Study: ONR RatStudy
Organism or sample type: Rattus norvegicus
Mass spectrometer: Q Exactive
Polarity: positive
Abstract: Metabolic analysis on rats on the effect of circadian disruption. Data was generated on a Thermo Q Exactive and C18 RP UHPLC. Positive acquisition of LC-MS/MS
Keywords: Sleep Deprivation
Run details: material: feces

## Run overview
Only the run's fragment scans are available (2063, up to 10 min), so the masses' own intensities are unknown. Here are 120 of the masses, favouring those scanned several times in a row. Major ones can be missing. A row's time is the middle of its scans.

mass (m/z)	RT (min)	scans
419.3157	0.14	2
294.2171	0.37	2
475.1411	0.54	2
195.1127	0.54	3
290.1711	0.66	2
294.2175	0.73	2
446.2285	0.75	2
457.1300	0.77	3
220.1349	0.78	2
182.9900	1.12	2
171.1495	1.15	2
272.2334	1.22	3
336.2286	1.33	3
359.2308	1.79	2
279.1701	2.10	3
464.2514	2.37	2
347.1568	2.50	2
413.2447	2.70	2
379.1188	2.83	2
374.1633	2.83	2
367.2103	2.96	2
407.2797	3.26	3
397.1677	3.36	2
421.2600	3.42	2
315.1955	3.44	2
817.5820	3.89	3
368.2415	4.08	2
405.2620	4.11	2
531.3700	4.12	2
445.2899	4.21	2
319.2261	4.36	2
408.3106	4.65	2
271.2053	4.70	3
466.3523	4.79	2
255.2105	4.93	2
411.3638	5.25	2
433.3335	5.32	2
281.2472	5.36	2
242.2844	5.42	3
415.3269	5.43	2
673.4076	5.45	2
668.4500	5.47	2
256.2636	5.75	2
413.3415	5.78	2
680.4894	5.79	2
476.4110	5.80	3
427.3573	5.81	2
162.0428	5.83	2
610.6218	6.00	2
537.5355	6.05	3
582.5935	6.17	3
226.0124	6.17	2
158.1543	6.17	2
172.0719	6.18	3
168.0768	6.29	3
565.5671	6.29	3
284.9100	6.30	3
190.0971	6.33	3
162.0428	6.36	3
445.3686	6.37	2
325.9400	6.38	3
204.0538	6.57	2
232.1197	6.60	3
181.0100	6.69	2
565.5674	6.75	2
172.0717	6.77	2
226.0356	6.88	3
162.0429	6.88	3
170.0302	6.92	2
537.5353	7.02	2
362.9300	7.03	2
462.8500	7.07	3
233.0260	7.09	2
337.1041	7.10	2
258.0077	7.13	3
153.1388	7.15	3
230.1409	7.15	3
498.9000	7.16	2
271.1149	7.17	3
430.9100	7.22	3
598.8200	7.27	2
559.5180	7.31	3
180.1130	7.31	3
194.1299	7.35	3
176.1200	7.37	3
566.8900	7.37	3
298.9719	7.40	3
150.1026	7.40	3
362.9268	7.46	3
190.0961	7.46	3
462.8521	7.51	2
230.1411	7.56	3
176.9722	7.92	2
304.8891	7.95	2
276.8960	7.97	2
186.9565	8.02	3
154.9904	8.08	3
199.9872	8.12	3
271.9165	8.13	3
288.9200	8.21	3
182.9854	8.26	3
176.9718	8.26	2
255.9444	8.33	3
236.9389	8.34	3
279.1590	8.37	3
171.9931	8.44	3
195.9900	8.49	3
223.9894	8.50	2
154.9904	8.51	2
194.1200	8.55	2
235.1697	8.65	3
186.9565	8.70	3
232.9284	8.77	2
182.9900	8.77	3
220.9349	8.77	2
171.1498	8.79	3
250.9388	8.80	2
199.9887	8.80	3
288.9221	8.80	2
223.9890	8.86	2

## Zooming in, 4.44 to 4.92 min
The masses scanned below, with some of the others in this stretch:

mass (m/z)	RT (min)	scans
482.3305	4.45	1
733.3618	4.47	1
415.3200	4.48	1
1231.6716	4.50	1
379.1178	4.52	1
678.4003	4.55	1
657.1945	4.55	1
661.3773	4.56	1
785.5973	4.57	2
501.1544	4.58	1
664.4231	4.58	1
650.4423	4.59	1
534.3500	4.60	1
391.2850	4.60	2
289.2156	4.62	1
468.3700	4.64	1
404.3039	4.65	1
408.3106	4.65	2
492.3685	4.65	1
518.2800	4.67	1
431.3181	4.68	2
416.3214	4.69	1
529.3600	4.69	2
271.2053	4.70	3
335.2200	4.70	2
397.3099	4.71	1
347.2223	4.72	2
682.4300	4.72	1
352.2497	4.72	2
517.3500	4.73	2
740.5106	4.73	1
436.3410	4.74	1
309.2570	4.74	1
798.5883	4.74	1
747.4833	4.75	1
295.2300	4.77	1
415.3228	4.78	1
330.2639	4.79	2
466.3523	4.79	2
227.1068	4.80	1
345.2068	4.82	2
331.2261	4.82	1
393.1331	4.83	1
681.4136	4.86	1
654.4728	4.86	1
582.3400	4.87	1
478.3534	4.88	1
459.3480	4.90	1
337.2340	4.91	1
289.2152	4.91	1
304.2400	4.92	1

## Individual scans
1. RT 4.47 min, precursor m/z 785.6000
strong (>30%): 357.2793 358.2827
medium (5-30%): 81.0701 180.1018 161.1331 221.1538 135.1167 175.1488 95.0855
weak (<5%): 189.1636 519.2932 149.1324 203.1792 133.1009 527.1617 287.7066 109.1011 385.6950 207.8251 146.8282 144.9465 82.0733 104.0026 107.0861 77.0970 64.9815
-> Ion formula C48H81O8+; adduct and structure open. (p = 1.00).
Peak assignments: m/z 81.0701 C6H9+; m/z 95.0855 C7H11+; m/z 133.1009 C10H13+; m/z 135.1167 C10H15+; m/z 149.1324 C11H17+; m/z 161.1331 C12H17+; m/z 175.1488 C13H19+; m/z 189.1636 C14H21+; m/z 203.1792 C15H23+; m/z 221.1538 C14H21O2+; m/z 357.2793 C24H37O2+; m/z 519.2932 C29H43O8+

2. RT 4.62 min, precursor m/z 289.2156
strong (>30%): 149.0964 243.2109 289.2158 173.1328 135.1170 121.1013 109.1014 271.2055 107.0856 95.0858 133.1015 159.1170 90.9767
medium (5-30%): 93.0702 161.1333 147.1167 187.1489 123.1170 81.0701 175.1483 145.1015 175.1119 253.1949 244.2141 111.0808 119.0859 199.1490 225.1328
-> Ion formula C19H29O2+; adduct and structure open. (p = 1.00).
Peak assignments: m/z 81.0701 C6H9+; m/z 93.0702 C7H9+; m/z 95.0858 C7H11+; m/z 107.0856 C8H11+; m/z 109.1014 C8H13+; m/z 111.0808 C7H11O+; m/z 119.0859 C9H11+; m/z 121.1013 C9H13+; m/z 123.1170 C9H15+; m/z 133.1015 C10H13+; m/z 135.1170 C10H15+; m/z 145.1015 C11H13+; m/z 147.1167 C11H15+; m/z 149.0964 C10H13O+; m/z 159.1170 C12H15+; m/z 161.1333 C12H17+; m/z 173.1328 C13H17+; m/z 175.1119 C12H15O+; m/z 175.1483 C13H19+; m/z 187.1489 C14H19+; m/z 199.1490 C15H19+ (C4H10O2 lost); m/z 243.2109 C18H27+ (CH2O2 lost); m/z 253.1949 C19H25+ (2 H2O lost); m/z 271.2055 C19H27O+ (H2O lost); m/z 289.2158 C19H29O2+ precursor

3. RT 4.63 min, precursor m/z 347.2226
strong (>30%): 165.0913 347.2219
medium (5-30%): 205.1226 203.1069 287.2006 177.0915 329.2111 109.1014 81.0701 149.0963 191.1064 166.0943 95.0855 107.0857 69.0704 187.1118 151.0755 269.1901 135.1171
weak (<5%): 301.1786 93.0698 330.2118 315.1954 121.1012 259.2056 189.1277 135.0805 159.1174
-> Ion C21H31O4+, likely [M+H]+ of C21H30O4; structure open. (p = 0.92). Likely class: Benzopyrans.
Peak assignments: m/z 69.0704 C5H9+; m/z 81.0701 C6H9+; m/z 93.0698 C7H9+; m/z 95.0855 C7H11+; m/z 107.0857 C8H11+; m/z 109.1014 C8H13+; m/z 121.1012 C9H13+; m/z 135.1171 C10H15+; m/z 149.0963 C10H13O+; m/z 151.0755 C9H11O2+; m/z 165.0913 C10H13O2+; m/z 177.0915 C11H13O2+; m/z 187.1118 C13H15O+; m/z 189.1277 C13H17O+; m/z 191.1064 C12H15O2+; m/z 203.1069 C13H15O2+; m/z 205.1226 C13H17O2+; m/z 259.2056 C18H27O+ (C3H4O3 lost); m/z 269.1901 C19H25O+ (C2H6O3 lost); m/z 287.2006 C19H27O2+ (C2H4O2 lost); m/z 301.1786 C19H25O3+ (C2H6O lost); m/z 315.1954 C20H27O3+ (CH4O lost); m/z 329.2111 C21H29O3+ (H2O lost); m/z 347.2219 C21H31O4+ precursor
Ranked candidates for C21H30O4 [M+H]+: 7'-carboxy-alpha-tocotrienol, CC(=CCCC1(C)CCc2c(C)c(O)c(C)c(C)c2O1)CCC(=O)O, p=0.38; CCOC(=O)C(C)=CCCC1(C)CCc2c(C)c(O)c(C)c(C)c2O1, p=0.13; none of these, p=0.49

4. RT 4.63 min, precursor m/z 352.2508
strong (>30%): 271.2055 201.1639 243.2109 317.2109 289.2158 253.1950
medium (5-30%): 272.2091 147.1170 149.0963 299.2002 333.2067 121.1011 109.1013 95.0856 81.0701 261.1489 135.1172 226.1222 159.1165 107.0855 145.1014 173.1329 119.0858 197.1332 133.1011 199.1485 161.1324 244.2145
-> Ion C20H34NO4+, likely [M+NH4]+ of C20H30O4; structure open. (p = 0.97).
Peak assignments: m/z 81.0701 C6H9+; m/z 95.0856 C7H11+; m/z 107.0855 C8H11+; m/z 109.1013 C8H13+; m/z 119.0858 C9H11+; m/z 121.1011 C9H13+; m/z 133.1011 C10H13+; m/z 135.1172 C10H15+; m/z 145.1014 C11H13+; m/z 147.1170 C11H15+; m/z 149.0963 C10H13O+; m/z 159.1165 C12H15+; m/z 161.1324 C12H17+; m/z 173.1329 C13H17+; m/z 201.1639 C15H21+; m/z 243.2109 C18H27+; m/z 253.1950 C19H25+; m/z 271.2055 C19H27O+; m/z 289.2158 C19H29O2+ (CH5NO2 lost); m/z 299.2002 C20H27O2+ (2 H2O + NH3 lost); m/z 317.2109 C20H29O3+ (H2O + NH3 lost)
Ranked candidates for C20H30O4 [M+NH4]+: CC12CCC3(C1)C(=O)CC1C(C)(C(=O)O)CCCC1(C)C3C(O)C2, p=0.06; CC12CCOC1C1C(=O)CC3C(C)(C(=O)O)CCCC3(C)C1CC2, p=0.05; none of these, p=0.89

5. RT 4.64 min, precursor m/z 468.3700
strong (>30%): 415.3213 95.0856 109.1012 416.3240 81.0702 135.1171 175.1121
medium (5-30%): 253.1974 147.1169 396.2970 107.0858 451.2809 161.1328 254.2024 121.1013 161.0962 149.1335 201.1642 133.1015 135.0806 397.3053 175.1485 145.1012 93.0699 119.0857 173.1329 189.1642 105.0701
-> Ion C27H50NO5+, likely [M+NH4]+ of C27H46O5; structure open. (p = 0.83).
Peak assignments: m/z 81.0702 C6H9+; m/z 93.0699 C7H9+; m/z 95.0856 C7H11+; m/z 105.0701 C8H9+; m/z 107.0858 C8H11+; m/z 109.1012 C8H13+; m/z 119.0857 C9H11+; m/z 121.1013 C9H13+; m/z 133.1015 C10H13+; m/z 135.0806 C9H11O+; m/z 135.1171 C10H15+; m/z 145.1012 C11H13+; m/z 147.1169 C11H15+; m/z 149.1335 C11H17+; m/z 161.0962 C11H13O+; m/z 161.1328 C12H17+; m/z 173.1329 C13H17+; m/z 175.1121 C12H15O+; m/z 175.1485 C13H19+; m/z 189.1642 C14H21+; m/z 201.1642 C15H21+; m/z 254.2024 C19H26+•; m/z 415.3213 C27H43O3+ (2 H2O + NH3 lost)

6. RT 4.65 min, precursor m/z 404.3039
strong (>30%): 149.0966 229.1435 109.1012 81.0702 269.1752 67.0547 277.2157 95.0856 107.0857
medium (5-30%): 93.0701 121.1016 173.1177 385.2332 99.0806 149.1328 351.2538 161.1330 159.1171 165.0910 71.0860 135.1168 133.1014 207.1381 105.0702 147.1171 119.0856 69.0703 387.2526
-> Ion C21H42NO6+, likely [M+NH4]+ of C21H38O6; structure open. (p = 0.93).
Peak assignments: m/z 67.0547 C5H7+; m/z 69.0703 C5H9+; m/z 71.0860 C5H11+; m/z 81.0702 C6H9+; m/z 93.0701 C7H9+; m/z 95.0856 C7H11+; m/z 99.0806 C6H11O+; m/z 105.0702 C8H9+; m/z 107.0857 C8H11+; m/z 109.1012 C8H13+; m/z 119.0856 C9H11+; m/z 121.1016 C9H13+; m/z 133.1014 C10H13+; m/z 135.1168 C10H15+; m/z 147.1171 C11H15+; m/z 149.0966 C10H13O+; m/z 149.1328 C11H17+; m/z 159.1171 C12H15+; m/z 161.1330 C12H17+; m/z 165.0910 C10H13O2+; m/z 173.1177 C9H17O3+; m/z 207.1381 C13H19O2+; m/z 229.1435 C12H21O4+; m/z 277.2157 C18H29O2+; m/z 351.2538 C21H35O4+ (2 H2O + NH3 lost)

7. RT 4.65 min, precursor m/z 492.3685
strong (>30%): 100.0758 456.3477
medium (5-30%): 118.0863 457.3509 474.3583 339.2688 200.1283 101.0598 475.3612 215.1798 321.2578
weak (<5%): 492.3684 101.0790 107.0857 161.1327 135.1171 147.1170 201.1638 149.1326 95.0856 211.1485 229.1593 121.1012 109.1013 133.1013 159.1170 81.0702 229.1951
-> Ion formula C29H50NO5+; adduct and structure open. (p = 1.00). Likely class: Steroids and steroid derivatives.
Peak assignments: m/z 100.0758 C5H10NO+; m/z 101.0598 C5H9O2+; m/z 118.0863 C5H12NO2+; m/z 200.1283 C10H18NO3+; m/z 215.1798 C16H23+; m/z 456.3477 C29H46NO3+ (2 H2O lost); m/z 474.3583 C29H48NO4+ (H2O lost); m/z 492.3684 C29H50NO5+ precursor

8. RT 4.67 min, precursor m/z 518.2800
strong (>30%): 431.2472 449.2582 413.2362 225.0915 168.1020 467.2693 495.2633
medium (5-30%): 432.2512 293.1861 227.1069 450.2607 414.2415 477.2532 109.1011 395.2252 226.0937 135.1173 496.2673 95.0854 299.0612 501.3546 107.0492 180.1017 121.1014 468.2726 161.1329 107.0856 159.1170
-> By mass alone: 161.1329 C12H17+, 159.1170 C12H15+, 135.1173 C10H15+, 121.1014 C9H13+, 109.1011 C8H13+, 107.0856 C8H11+, 95.0854 C7H11+.

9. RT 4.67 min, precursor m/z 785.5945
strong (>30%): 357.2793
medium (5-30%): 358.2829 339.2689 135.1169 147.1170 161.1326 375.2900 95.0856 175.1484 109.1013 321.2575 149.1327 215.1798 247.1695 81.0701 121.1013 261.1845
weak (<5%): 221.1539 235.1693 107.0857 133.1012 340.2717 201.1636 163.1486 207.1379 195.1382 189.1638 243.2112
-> Ion formula C48H81O8+; adduct and structure open. (p = 1.00).
Peak assignments: m/z 81.0701 C6H9+; m/z 95.0856 C7H11+; m/z 107.0857 C8H11+; m/z 109.1013 C8H13+; m/z 121.1013 C9H13+; m/z 133.1012 C10H13+; m/z 135.1169 C10H15+; m/z 147.1170 C11H15+; m/z 149.1327 C11H17+; m/z 161.1326 C12H17+; m/z 175.1484 C13H19+; m/z 215.1798 C16H23+; m/z 221.1539 C14H21O2+; m/z 235.1693 C15H23O2+; m/z 247.1695 C16H23O2+; m/z 261.1845 C17H25O2+; m/z 321.2575 C24H33+; m/z 339.2689 C24H35O+; m/z 357.2793 C24H37O2+; m/z 375.2900 C24H39O3+

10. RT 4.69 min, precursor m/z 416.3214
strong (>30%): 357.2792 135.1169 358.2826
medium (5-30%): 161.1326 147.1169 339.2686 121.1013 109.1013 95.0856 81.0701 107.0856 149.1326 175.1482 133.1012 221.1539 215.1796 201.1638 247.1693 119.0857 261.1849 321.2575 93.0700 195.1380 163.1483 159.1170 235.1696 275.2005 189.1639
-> By mass alone: 163.1483 C12H19+, 161.1326 C12H17+, 159.1170 C12H15+, 149.1326 C11H17+, 147.1169 C11H15+, 135.1169 C10H15+, 133.1012 C10H13+, 121.1013 C9H13+, 119.0857 C9H11+, 109.1013 C8H13+, 107.0856 C8H11+, 95.0856 C7H11+, 93.0700 C7H9+, 81.0701 C6H9+.

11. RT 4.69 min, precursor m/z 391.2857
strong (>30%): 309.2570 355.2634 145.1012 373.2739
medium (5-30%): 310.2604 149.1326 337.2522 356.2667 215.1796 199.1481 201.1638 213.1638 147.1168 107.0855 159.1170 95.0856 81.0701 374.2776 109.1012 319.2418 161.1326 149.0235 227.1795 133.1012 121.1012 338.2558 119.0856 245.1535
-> C24H38O4, seen as [M+H]+. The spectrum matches 12-Ketolithocholic acid, CC(CCC(=O)O)C1CCC2C3CCC4CC(O)CCC4(C)C3CC(=O)C12C (MSI level 2).
Peak assignments: m/z 81.0701 C6H9+; m/z 95.0856 C7H11+; m/z 107.0855 C8H11+; m/z 109.1012 C8H13+; m/z 119.0856 C9H11+; m/z 121.1012 C9H13+; m/z 133.1012 C10H13+; m/z 145.1012 C11H13+; m/z 147.1168 C11H15+; m/z 149.1326 C11H17+; m/z 159.1170 C12H15+; m/z 161.1326 C12H17+; m/z 199.1481 C15H19+; m/z 201.1638 C15H21+; m/z 213.1638 C16H21+; m/z 215.1796 C16H23+; m/z 227.1795 C17H23+; m/z 245.1535 C16H21O2+; m/z 309.2570 C23H33+; m/z 319.2418 C24H31+; m/z 337.2522 C24H33O+ (3 H2O lost); m/z 355.2634 C24H35O2+ (2 H2O lost); m/z 373.2739 C24H37O3+ (H2O lost)

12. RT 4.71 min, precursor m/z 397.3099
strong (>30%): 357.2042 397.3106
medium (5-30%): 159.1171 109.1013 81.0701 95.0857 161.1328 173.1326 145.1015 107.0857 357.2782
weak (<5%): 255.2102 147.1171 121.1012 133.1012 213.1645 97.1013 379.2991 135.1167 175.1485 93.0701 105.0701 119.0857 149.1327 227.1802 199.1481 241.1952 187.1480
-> Ion formula C27H41O2+; adduct and structure open. Some main peaks are unassigned, so the spectrum may be mixed.

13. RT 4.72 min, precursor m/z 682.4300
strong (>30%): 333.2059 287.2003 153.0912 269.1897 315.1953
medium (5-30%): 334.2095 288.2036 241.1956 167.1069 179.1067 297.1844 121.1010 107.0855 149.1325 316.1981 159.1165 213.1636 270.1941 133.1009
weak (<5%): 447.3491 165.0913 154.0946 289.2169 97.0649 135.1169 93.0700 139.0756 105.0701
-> By mass alone: 159.1165 C12H15+, 149.1325 C11H17+, 133.1009 C10H13+, 121.1010 C9H13+, 107.0855 C8H11+.

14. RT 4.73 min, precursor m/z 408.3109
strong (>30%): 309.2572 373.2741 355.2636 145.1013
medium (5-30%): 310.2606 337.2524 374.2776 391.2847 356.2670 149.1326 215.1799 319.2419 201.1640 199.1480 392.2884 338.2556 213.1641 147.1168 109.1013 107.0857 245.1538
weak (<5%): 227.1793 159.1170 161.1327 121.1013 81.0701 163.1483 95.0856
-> Formula C24H38O4, ion [M+NH4]+. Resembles 12-Ketolithocholic acid (CC(CCC(=O)O)C1CCC2C3CCC4CC(O)CCC4(C)C3CC(=O)C12C) but not peak for peak; possibly an isomer.
Peak assignments: m/z 81.0701 C6H9+; m/z 95.0856 C7H11+; m/z 107.0857 C8H11+; m/z 109.1013 C8H13+; m/z 121.1013 C9H13+; m/z 145.1013 C11H13+; m/z 147.1168 C11H15+; m/z 149.1326 C11H17+; m/z 159.1170 C12H15+; m/z 161.1327 C12H17+; m/z 163.1483 C12H19+; m/z 199.1480 C15H19+; m/z 201.1640 C15H21+; m/z 213.1641 C16H21+; m/z 215.1799 C16H23+; m/z 309.2572 C23H33+; m/z 337.2524 C24H33O+; m/z 355.2636 C24H35O2+ (2 H2O + NH3 lost); m/z 373.2741 C24H37O3+ (H2O + NH3 lost); m/z 391.2847 C24H39O4+ (NH3 lost)

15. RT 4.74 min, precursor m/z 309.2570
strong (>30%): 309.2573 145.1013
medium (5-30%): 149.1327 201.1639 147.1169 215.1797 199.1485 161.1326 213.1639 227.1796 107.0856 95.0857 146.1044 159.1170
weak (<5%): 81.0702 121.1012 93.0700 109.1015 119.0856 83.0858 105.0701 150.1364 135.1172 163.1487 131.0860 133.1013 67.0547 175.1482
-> Ion formula probably C23H33+. Possibly formed in the source. (p = 0.90).
Peak assignments: m/z 67.0547 C5H7+; m/z 81.0702 C6H9+; m/z 83.0858 C6H11+; m/z 93.0700 C7H9+; m/z 95.0857 C7H11+; m/z 105.0701 C8H9+; m/z 107.0856 C8H11+; m/z 109.1015 C8H13+; m/z 119.0856 C9H11+; m/z 121.1012 C9H13+; m/z 131.0860 C10H11+; m/z 133.1013 C10H13+; m/z 135.1172 C10H15+; m/z 145.1013 C11H13+; m/z 147.1169 C11H15+; m/z 149.1327 C11H17+; m/z 159.1170 C12H15+; m/z 161.1326 C12H17+; m/z 163.1487 C12H19+; m/z 175.1482 C13H19+; m/z 199.1485 C15H19+; m/z 201.1639 C15H21+; m/z 213.1639 C16H21+ (C7H12 lost); m/z 215.1797 C16H23+ (C7H10 lost); m/z 227.1796 C17H23+ (C6H10 lost); m/z 309.2573 C23H33+ precursor

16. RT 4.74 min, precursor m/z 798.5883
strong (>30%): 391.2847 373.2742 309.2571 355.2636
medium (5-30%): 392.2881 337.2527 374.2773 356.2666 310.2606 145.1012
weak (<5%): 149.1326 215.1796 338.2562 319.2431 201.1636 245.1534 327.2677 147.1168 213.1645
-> [2M+NH4]+ of C24H38O4; probably 12-Ketolithocholic acid, CC(CCC(=O)O)C1CCC2C3CCC4CC(O)CCC4(C)C3CC(=O)C12C or a near isomer. Another ion of the same compound would help confirm this. (p = 0.77).
Peak assignments: m/z 145.1012 C11H13+; m/z 149.1326 C11H17+; m/z 215.1796 C16H23+; m/z 309.2571 C23H33+; m/z 337.2527 C24H33O+; m/z 355.2636 C24H35O2+; m/z 373.2742 C24H37O3+; m/z 391.2847 C24H39O4+

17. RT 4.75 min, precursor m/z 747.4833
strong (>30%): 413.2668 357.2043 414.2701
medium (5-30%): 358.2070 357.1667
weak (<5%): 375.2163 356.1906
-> Ion formula probably C44H68NaO8+. Another ion of the same compound would help confirm this. (p = 0.56)

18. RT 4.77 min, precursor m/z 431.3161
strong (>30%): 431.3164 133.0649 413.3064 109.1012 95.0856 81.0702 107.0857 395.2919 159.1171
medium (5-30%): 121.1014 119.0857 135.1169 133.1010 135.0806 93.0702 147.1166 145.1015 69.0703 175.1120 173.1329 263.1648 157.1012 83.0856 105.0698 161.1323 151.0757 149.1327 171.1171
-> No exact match. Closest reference: Deoxycholic acid, CC(CCC(=O)O)C1CCC2C3CCC4CC(O)CCC4(C)C3CC(O)C12C ([M+H-H2O]+ 375.2894), shifted by +56.0262 (+C3H4O). Ion formula C27H43O4+. The link is tentative.
Peak assignments: m/z 69.0703 C5H9+; m/z 81.0702 C6H9+; m/z 83.0856 C6H11+; m/z 93.0702 C7H9+; m/z 95.0856 C7H11+; m/z 105.0698 C8H9+; m/z 107.0857 C8H11+; m/z 109.1012 C8H13+; m/z 119.0857 C9H11+; m/z 121.1014 C9H13+; m/z 133.1010 C10H13+; m/z 135.0806 C9H11O+; m/z 135.1169 C10H15+; m/z 145.1015 C11H13+; m/z 147.1166 C11H15+; m/z 149.1327 C11H17+; m/z 157.1012 C12H13+; m/z 159.1171 C12H15+; m/z 161.1323 C12H17+; m/z 171.1171 C13H15+; m/z 173.1329 C13H17+; m/z 175.1120 C12H15O+; m/z 395.2919 C27H39O2+ (2 H2O lost); m/z 413.3064 C27H41O3+ (H2O lost); m/z 431.3164 C27H43O4+ precursor

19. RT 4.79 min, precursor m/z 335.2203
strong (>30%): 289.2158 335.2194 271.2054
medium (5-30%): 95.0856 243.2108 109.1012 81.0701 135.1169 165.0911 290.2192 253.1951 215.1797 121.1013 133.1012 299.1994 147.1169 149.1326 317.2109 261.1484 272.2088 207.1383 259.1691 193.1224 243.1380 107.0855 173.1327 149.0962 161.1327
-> Ion formula C20H31O4+; adduct and structure open. (p = 1.00).
Peak assignments: m/z 81.0701 C6H9+; m/z 95.0856 C7H11+; m/z 107.0855 C8H11+; m/z 109.1012 C8H13+; m/z 121.1013 C9H13+; m/z 133.1012 C10H13+; m/z 135.1169 C10H15+; m/z 147.1169 C11H15+; m/z 149.0962 C10H13O+; m/z 149.1326 C11H17+; m/z 161.1327 C12H17+; m/z 165.0911 C10H13O2+; m/z 173.1327 C13H17+; m/z 193.1224 C12H17O2+; m/z 207.1383 C13H19O2+; m/z 215.1797 C16H23+; m/z 243.2108 C18H27+ (C2H4O4 lost); m/z 253.1951 C19H25+; m/z 259.1691 C17H23O2+ (C3H8O2 lost); m/z 261.1484 C16H21O3+ (C4H10O lost); m/z 271.2054 C19H27O+ (CH2O2 + H2O lost); m/z 289.2158 C19H29O2+ (CH2O2 lost); m/z 299.1994 C20H27O2+ (2 H2O lost); m/z 317.2109 C20H29O3+ (H2O lost); m/z 335.2194 C20H31O4+ precursor

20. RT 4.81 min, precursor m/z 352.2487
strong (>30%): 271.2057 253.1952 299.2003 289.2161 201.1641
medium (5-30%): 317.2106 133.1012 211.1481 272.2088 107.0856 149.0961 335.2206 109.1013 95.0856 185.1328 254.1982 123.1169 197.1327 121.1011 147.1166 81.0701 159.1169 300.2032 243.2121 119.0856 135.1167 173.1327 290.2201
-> Ion C20H34NO4+, likely [M+NH4]+ of C20H30O4; structure open. (p = 0.96).
Peak assignments: m/z 81.0701 C6H9+; m/z 95.0856 C7H11+; m/z 107.0856 C8H11+; m/z 109.1013 C8H13+; m/z 119.0856 C9H11+; m/z 121.1011 C9H13+; m/z 123.1169 C9H15+; m/z 133.1012 C10H13+; m/z 135.1167 C10H15+; m/z 147.1166 C11H15+; m/z 149.0961 C10H13O+; m/z 159.1169 C12H15+; m/z 173.1327 C13H17+; m/z 185.1328 C14H17+; m/z 201.1641 C15H21+; m/z 243.2121 C18H27+; m/z 253.1952 C19H25+; m/z 271.2057 C19H27O+; m/z 289.2161 C19H29O2+ (CH5NO2 lost); m/z 299.2003 C20H27O2+ (2 H2O + NH3 lost); m/z 317.2106 C20H29O3+ (H2O + NH3 lost); m/z 335.2206 C20H31O4+ (NH3 lost)
Ranked candidates for C20H30O4 [M+NH4]+: CC12CCC3(C1)C(=O)CC1C(C)(C(=O)O)CCCC1(C)C3C(O)C2, p=0.06; CC12CCOC1C1C(=O)CC3C(C)(C(=O)O)CCCC3(C)C1CC2, p=0.05; none of these, p=0.89

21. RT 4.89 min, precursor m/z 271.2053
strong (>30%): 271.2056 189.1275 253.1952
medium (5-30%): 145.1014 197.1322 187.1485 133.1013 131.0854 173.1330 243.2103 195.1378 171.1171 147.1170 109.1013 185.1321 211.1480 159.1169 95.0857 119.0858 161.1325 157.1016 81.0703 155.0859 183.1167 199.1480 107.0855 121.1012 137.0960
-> Ion formula C19H27O+; adduct and structure open. (p = 1.00).
Peak assignments: m/z 81.0703 C6H9+; m/z 95.0857 C7H11+; m/z 107.0855 C8H11+; m/z 109.1013 C8H13+; m/z 119.0858 C9H11+; m/z 121.1012 C9H13+; m/z 131.0854 C10H11+; m/z 133.1013 C10H13+; m/z 137.0960 C9H13O+; m/z 145.1014 C11H13+; m/z 147.1170 C11H15+; m/z 155.0859 C12H11+; m/z 157.1016 C12H13+; m/z 159.1169 C12H15+; m/z 161.1325 C12H17+; m/z 171.1171 C13H15+; m/z 173.1330 C13H17+ (C6H10O lost); m/z 183.1167 C14H15+ (C5H12O lost); m/z 185.1321 C14H17+ (C5H10O lost); m/z 187.1485 C14H19+ (C5H8O lost); m/z 189.1275 C13H17O+ (C6H10 lost); m/z 197.1322 C15H17+ (C4H10O lost); m/z 199.1480 C15H19+ (C4H8O lost); m/z 211.1480 C16H19+ (C3H8O lost); m/z 243.2103 C18H27+ (CO lost); m/z 253.1952 C19H25+ (H2O lost); m/z 271.2056 C19H27O+ precursor

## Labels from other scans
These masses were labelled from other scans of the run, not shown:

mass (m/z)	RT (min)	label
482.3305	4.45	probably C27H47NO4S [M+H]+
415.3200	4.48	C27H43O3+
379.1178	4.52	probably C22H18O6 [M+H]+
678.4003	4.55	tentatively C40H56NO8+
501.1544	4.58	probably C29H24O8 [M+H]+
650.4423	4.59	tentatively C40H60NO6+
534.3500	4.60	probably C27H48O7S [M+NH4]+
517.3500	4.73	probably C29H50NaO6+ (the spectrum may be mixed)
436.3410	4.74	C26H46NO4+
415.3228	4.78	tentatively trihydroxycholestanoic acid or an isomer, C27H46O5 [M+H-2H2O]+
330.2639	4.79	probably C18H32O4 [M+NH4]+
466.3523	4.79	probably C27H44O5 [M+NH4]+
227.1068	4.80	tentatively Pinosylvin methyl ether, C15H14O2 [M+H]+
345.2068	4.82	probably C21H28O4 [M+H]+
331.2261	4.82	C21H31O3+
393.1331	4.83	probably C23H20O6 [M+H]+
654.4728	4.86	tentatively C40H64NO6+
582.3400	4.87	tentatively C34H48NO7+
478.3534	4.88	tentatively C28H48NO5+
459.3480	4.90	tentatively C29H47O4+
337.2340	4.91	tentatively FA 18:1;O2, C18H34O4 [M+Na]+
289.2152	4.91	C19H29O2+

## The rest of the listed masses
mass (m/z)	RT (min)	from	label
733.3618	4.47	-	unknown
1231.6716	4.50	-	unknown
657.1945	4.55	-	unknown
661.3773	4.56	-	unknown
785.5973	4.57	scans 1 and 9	C48H81O8+
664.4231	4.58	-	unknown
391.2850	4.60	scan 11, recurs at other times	putatively 12-Ketolithocholic acid, C24H38O4 [M+H]+ (perhaps background, or a peak's tail)
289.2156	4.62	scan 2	C19H29O2+
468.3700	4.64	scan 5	probably C27H46O5 [M+NH4]+
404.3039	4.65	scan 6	probably C21H38O6 [M+NH4]+
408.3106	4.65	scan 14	tentatively 12-Ketolithocholic acid or an isomer, C24H38O4 [M+NH4]+
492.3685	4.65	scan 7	C29H50NO5+
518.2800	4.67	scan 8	unknown
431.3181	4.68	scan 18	C27H43O4+
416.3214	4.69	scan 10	unknown
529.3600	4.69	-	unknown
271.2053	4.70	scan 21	C19H27O+
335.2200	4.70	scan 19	C20H31O4+
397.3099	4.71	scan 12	probably C27H41O2+ (the spectrum may be mixed)
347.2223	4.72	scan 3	probably C21H30O4 [M+H]+
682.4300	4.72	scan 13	unknown
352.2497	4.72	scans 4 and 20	probably C20H30O4 [M+NH4]+
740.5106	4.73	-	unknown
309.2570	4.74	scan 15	tentatively C23H33+
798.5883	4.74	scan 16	likely 12-Ketolithocholic acid or an isomer, C24H38O4 [2M+NH4]+
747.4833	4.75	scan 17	tentatively C44H68NaO8+
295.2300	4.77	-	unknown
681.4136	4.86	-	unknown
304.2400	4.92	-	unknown